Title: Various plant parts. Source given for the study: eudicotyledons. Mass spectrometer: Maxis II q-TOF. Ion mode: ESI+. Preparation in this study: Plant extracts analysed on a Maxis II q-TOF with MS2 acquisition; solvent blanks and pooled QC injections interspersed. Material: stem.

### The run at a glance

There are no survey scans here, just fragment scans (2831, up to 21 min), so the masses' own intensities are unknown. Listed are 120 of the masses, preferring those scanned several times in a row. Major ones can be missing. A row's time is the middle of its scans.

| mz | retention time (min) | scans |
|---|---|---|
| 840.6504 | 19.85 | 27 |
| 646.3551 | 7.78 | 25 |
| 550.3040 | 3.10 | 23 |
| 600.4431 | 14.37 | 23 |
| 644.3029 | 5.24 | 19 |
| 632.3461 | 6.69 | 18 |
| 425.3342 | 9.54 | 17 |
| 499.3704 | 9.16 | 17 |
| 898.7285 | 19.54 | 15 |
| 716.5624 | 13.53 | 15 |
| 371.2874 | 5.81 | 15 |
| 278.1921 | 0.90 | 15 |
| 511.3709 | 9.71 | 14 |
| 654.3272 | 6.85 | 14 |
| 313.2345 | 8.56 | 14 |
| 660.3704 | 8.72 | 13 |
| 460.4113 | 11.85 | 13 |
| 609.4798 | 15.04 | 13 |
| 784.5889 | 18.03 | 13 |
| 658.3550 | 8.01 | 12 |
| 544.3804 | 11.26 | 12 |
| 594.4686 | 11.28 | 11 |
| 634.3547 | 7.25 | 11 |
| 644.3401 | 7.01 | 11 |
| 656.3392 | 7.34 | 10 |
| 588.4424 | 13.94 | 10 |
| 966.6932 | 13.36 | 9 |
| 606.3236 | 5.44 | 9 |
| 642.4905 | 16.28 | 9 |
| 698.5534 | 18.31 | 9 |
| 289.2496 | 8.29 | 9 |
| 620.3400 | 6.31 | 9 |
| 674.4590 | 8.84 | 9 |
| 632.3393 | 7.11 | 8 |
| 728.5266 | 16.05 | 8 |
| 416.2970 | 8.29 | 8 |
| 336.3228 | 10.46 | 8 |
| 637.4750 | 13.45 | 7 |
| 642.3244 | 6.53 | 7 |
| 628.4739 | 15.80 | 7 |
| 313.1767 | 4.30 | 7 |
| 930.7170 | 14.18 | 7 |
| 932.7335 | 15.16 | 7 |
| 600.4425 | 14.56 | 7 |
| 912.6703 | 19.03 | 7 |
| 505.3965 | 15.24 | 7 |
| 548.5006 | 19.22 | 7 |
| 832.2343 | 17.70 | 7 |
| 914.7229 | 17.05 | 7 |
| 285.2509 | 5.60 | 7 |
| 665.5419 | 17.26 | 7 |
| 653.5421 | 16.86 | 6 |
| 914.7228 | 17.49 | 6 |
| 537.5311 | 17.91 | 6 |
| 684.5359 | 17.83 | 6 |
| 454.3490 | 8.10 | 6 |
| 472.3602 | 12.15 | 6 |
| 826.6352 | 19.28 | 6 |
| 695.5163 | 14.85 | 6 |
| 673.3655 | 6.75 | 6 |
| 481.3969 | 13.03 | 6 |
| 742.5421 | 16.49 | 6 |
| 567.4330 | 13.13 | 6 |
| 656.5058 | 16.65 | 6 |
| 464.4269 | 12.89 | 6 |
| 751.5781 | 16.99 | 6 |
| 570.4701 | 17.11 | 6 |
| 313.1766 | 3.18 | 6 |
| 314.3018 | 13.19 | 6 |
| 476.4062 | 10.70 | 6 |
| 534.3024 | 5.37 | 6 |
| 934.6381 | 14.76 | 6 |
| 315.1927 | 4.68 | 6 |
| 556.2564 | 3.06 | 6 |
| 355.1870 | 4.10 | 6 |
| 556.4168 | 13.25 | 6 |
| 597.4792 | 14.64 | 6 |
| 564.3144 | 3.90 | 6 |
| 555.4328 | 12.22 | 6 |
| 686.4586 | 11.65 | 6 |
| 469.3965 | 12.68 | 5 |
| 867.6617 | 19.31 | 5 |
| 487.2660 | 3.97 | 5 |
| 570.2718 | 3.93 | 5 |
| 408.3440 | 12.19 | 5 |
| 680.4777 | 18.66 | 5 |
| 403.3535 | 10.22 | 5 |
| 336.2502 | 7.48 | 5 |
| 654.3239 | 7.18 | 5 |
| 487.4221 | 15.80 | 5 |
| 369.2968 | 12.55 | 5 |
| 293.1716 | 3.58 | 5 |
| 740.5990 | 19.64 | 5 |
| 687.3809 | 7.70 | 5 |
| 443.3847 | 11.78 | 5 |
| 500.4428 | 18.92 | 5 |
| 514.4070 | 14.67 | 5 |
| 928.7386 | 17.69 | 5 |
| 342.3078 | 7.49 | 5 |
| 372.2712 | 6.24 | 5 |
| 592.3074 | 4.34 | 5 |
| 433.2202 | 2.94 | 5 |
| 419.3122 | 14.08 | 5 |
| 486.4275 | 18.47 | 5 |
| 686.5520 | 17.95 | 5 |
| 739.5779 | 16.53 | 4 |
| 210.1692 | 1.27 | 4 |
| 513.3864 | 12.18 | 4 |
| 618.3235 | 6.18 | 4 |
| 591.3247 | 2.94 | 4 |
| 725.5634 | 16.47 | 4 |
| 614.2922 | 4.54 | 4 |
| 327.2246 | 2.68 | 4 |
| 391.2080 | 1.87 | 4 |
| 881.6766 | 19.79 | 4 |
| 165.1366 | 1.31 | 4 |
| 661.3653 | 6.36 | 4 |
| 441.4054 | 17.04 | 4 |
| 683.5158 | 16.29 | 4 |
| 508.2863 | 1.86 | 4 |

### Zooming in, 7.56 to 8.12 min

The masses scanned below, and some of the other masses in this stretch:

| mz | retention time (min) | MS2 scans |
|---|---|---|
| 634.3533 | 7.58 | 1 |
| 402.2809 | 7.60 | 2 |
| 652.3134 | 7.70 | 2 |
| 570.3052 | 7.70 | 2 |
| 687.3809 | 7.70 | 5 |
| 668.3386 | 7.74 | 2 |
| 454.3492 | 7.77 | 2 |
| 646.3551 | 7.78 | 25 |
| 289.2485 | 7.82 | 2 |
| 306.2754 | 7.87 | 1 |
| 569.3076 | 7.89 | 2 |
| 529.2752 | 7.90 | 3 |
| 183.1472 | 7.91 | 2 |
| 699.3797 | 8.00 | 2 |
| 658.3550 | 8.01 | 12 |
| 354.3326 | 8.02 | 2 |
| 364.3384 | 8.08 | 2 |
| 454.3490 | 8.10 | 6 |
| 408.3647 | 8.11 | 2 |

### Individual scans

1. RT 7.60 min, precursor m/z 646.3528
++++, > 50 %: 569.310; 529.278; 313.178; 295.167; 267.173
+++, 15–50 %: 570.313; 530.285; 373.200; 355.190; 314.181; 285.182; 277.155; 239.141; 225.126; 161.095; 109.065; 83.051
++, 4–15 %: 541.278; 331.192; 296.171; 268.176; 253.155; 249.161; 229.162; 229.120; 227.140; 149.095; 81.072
Assigned ions: 569.310 C33H45O8+, 529.278 C30H41O8+, 313.178 C20H25O3+, 295.167 C20H23O2+, 267.173 C19H23O+, 83.051 C5H7O+. Composition C35H52NO10+; not identified further. Confidence 1.00. Class: Prenol lipids.

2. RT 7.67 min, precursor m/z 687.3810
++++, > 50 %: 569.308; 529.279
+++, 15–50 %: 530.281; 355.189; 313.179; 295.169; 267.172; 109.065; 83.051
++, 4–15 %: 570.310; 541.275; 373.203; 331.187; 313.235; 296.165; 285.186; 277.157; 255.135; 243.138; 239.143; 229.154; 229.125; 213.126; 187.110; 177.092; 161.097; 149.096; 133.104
Best ion formula, uncertain: C37H55N2O10+. Another ion of the same compound would help confirm this. Confidence 0.65.

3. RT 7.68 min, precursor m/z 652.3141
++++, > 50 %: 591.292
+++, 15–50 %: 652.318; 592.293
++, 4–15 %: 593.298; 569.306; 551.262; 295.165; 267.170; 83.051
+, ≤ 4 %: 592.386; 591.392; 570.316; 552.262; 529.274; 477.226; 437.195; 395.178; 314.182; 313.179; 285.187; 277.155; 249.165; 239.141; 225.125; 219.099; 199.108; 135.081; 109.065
C36H46NO10+; most likely C36H45NO10 as [M+H]+. No structure assigned. This scan alone may not settle the call. Confidence 0.79.
Possible structures for C36H45NO10 [M+H]+ (probability):
  C=C(C)C1C=CC(OC(=O)c2cccnc2)C23COC(C)(C(=O)C4(OC(C)=O)CC(C)C(OC(=O)CCC)C4C2OC(=O)CCC)C13: 0.11
  something else: 0.89

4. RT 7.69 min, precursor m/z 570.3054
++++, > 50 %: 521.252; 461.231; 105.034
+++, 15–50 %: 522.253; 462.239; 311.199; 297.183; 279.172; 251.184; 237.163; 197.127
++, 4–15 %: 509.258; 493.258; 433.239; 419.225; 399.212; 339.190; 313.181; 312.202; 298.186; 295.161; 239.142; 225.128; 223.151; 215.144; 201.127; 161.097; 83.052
Best ion formula, uncertain: C32H44NO8+. This scan alone may not settle the call. Confidence 0.78.

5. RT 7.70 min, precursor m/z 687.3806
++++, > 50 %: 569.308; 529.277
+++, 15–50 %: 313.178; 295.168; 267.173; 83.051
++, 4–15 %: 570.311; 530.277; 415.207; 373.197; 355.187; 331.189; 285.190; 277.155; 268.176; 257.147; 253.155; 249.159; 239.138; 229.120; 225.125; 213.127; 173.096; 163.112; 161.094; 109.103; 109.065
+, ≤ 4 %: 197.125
Best ion formula, uncertain: C37H55N2O10+. Another ion of the same compound would help confirm this. Confidence 0.56.

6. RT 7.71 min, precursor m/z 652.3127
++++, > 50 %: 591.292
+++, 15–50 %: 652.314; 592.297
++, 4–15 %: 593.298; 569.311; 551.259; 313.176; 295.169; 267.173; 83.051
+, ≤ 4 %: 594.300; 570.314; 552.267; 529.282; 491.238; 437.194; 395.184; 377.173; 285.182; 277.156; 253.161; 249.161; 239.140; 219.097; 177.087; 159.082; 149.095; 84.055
Best ion formula, uncertain: C36H46NO10+. Confidence 0.88. Class: Carboxylic acids and derivatives. This scan alone may not settle the call.

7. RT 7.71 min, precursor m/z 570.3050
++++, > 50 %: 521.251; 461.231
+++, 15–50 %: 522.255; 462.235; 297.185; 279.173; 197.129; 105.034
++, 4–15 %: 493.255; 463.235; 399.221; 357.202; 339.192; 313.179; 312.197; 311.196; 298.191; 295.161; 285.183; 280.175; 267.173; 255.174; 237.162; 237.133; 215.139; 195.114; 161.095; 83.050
C32H44NO8+; most likely C32H40O8 as [M+NH4]+. No structure assigned. This scan alone may not settle the call. Confidence 0.74.

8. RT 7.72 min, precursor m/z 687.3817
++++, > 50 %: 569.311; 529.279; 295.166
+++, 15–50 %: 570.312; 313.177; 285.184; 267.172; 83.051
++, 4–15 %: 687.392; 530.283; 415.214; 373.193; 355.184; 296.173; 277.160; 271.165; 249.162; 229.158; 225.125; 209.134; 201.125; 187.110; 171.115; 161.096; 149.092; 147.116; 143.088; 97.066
Best ion formula, uncertain: C37H55N2O10+. Another ion of the same compound would help confirm this. Confidence 0.82.

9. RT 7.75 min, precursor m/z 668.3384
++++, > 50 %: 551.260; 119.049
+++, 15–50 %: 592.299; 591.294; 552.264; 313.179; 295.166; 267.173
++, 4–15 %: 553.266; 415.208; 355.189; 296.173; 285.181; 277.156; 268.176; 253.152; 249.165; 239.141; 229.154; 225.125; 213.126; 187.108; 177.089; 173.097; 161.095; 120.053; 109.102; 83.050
Composition C35H51NNaO10+; not identified further. Another ion of the same compound would help confirm this. Confidence 0.98.

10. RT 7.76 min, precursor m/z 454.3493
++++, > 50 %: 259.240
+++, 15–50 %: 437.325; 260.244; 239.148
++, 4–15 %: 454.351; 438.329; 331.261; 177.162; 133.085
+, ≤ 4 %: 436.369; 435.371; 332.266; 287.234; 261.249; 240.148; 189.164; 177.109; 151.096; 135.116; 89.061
Assigned ions: 437.325 C26H45O5+, 259.240 C19H31+, 177.162 C13H21+. C26H48NO5+; most likely C26H44O5 as [M+NH4]+. No structure assigned. Confidence 0.82. Class: Prenol lipids.
Possible structures for C26H44O5 [M+NH4]+ (probability):
  CC(C)C1=CC2CCC3C(C)(C(=O)OCCOCCOCCO)CCCC3(C)C2CC1 (in silico): 0.10
  something else: 0.90

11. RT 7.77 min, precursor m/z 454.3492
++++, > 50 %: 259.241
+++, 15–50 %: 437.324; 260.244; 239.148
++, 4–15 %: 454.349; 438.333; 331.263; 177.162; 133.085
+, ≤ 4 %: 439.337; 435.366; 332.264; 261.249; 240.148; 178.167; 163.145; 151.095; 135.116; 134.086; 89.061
Fragment formulas: 437.324 C26H45O5+, 259.241 C19H31+, 177.162 C13H21+. C26H48NO5+; most likely C26H44O5 as [M+NH4]+. No structure assigned. Confidence 0.82. Class: Prenol lipids.
Possible structures for C26H44O5 [M+NH4]+ (probability):
  CC(C)C1=CC2CCC3C(C)(C(=O)OCCOCCOCCO)CCCC3(C)C2CC1 (in silico): 0.10
  something else: 0.90

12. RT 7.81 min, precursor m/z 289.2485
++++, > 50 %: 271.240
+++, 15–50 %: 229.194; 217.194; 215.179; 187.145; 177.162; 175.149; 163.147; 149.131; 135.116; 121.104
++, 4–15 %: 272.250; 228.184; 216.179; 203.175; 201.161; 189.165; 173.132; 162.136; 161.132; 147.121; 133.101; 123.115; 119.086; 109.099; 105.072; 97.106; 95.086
Candidate ion formulas, none certain: C18H34NaO+ 0.13. Precursor loses H2O to 271.240. By mass alone: 95.086 C7H11+.

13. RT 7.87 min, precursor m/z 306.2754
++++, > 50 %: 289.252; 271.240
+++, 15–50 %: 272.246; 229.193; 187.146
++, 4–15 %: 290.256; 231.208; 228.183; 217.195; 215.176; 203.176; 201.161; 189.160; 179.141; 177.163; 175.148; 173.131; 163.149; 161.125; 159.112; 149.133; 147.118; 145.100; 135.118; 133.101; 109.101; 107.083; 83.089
Fragments: 289.252 C20H33O+, 271.240 C20H31+, 229.193 C17H25+, 177.163 C13H21+, 163.149 C12H19+, 147.118 C11H15+. C20H36NO+; most likely C20H32O as [M+NH4]+. No structure assigned. Confidence 0.77.

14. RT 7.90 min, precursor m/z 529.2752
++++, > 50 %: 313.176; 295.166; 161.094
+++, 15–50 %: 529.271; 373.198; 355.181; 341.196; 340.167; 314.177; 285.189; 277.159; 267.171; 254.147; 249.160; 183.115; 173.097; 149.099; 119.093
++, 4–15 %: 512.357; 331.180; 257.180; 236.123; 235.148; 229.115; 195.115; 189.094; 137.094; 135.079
Best ion formula, uncertain: C30H41O8+. Another ion of the same compound would help confirm this. Confidence 0.56.

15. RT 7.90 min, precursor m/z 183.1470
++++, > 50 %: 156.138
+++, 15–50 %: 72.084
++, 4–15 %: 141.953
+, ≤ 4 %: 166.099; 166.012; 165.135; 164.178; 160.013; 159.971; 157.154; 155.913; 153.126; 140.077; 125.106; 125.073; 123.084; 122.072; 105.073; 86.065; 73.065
C10H19N2O+; most likely C10H18N2O as [M+H]+. No structure assigned. This scan alone may not settle the call. Confidence 0.83.
Possible structures (probability):
  N-(1-cyano-2-methylpropyl)-3-methylbutanamide, CC(C)CC(=O)NC(C#N)C(C)C as [M+H]+: 0.07
  Valrocemide, CCCC(CCC)C(=O)NCC(N)=O as [M+H-H2O]+: 0.03
  N-(1-cyano-2-methylpropyl)-2,2-dimethylpropanamide, CC(C)C(C#N)NC(=O)C(C)(C)C as [M+H]+: 0.03
  something else: 0.87

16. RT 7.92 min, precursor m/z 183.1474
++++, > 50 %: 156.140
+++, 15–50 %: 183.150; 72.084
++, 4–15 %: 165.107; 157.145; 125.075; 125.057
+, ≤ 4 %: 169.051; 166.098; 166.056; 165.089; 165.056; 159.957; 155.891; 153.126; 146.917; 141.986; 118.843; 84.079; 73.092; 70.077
C10H19N2O+; most likely C10H18N2O as [M+H]+. No structure assigned. This scan alone may not settle the call. Confidence 0.92.

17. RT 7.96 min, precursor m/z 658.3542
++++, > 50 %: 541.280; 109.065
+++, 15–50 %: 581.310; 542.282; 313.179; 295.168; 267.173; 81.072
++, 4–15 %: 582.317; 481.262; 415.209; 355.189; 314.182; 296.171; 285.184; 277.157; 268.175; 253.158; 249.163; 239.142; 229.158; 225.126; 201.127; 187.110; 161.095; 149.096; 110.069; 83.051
Fragment formulas: 581.310 C34H45O8+, 541.280 C31H41O8+, 295.168 C20H23O2+, 109.065 C7H9O+. C36H52NO10+; most likely C36H48O10 as [M+NH4]+. No structure assigned. Confidence 0.94.

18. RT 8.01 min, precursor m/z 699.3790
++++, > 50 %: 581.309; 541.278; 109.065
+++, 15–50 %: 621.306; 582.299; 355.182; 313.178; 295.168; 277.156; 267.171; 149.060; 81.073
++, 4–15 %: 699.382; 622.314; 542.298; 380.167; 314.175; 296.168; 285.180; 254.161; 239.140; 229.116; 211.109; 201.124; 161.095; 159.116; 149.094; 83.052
Best ion formula, uncertain: C38H55N2O10+. Another ion of the same compound would help confirm this. Confidence 0.64.

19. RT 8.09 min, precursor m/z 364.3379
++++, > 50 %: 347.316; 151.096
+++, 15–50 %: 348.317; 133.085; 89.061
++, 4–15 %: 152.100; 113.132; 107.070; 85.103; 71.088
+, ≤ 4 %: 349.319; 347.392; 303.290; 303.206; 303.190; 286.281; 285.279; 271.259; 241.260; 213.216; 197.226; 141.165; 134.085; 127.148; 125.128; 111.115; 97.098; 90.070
Fragment formulas: 347.316 C20H43O4+, 151.096 C6H15O4+. C20H46NO4+; most likely C20H42O4 as [M+NH4]+. No structure assigned. Confidence 0.97. Class: Organooxygen compounds.
Possible structures for C20H42O4 [M+NH4]+ (probability):
  2-[2-(2-tetradecoxyethoxy)ethoxy]ethanol, CCCCCCCCCCCCCCOCCOCCOCCO: 0.47
  something else: 0.53

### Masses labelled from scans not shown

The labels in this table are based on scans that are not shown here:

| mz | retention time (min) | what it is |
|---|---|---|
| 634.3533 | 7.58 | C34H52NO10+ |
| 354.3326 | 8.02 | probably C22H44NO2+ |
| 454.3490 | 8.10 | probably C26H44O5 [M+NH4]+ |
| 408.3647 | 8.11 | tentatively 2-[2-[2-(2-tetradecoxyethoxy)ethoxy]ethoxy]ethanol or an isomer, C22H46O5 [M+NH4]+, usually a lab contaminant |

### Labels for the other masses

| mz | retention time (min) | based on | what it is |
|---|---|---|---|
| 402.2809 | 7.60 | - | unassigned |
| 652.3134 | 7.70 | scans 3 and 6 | probably C36H45NO10 [M+H]+ |
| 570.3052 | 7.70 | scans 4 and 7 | probably C32H40O8 [M+NH4]+ |
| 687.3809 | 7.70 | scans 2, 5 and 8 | tentatively C37H55N2O10+ |
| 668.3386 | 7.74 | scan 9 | probably C35H51NNaO10+ |
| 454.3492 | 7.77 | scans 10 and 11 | probably C26H44O5 [M+NH4]+ |
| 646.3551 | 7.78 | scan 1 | C35H52NO10+ |
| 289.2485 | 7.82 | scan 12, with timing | probably [M+H]+ of the molecule that gives 306.2754 (C20H32O) |
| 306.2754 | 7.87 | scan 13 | probably C20H32O [M+NH4]+ |
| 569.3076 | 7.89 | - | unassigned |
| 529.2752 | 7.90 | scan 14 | tentatively C30H41O8+ |
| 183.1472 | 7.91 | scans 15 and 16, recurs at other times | probably C10H18N2O [M+H]+ (perhaps background, or a peak's tail) |
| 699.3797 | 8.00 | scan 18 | tentatively C38H55N2O10+ |
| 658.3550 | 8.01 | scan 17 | probably C36H48O10 [M+NH4]+ |
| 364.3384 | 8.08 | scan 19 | probably C20H42O4 [M+NH4]+ |

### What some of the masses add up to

- At 7.87 min, 2 masses probably come from one molecule, C20H32O: 306.2754 [M+NH4]+ and 289.2485 [M+H]+.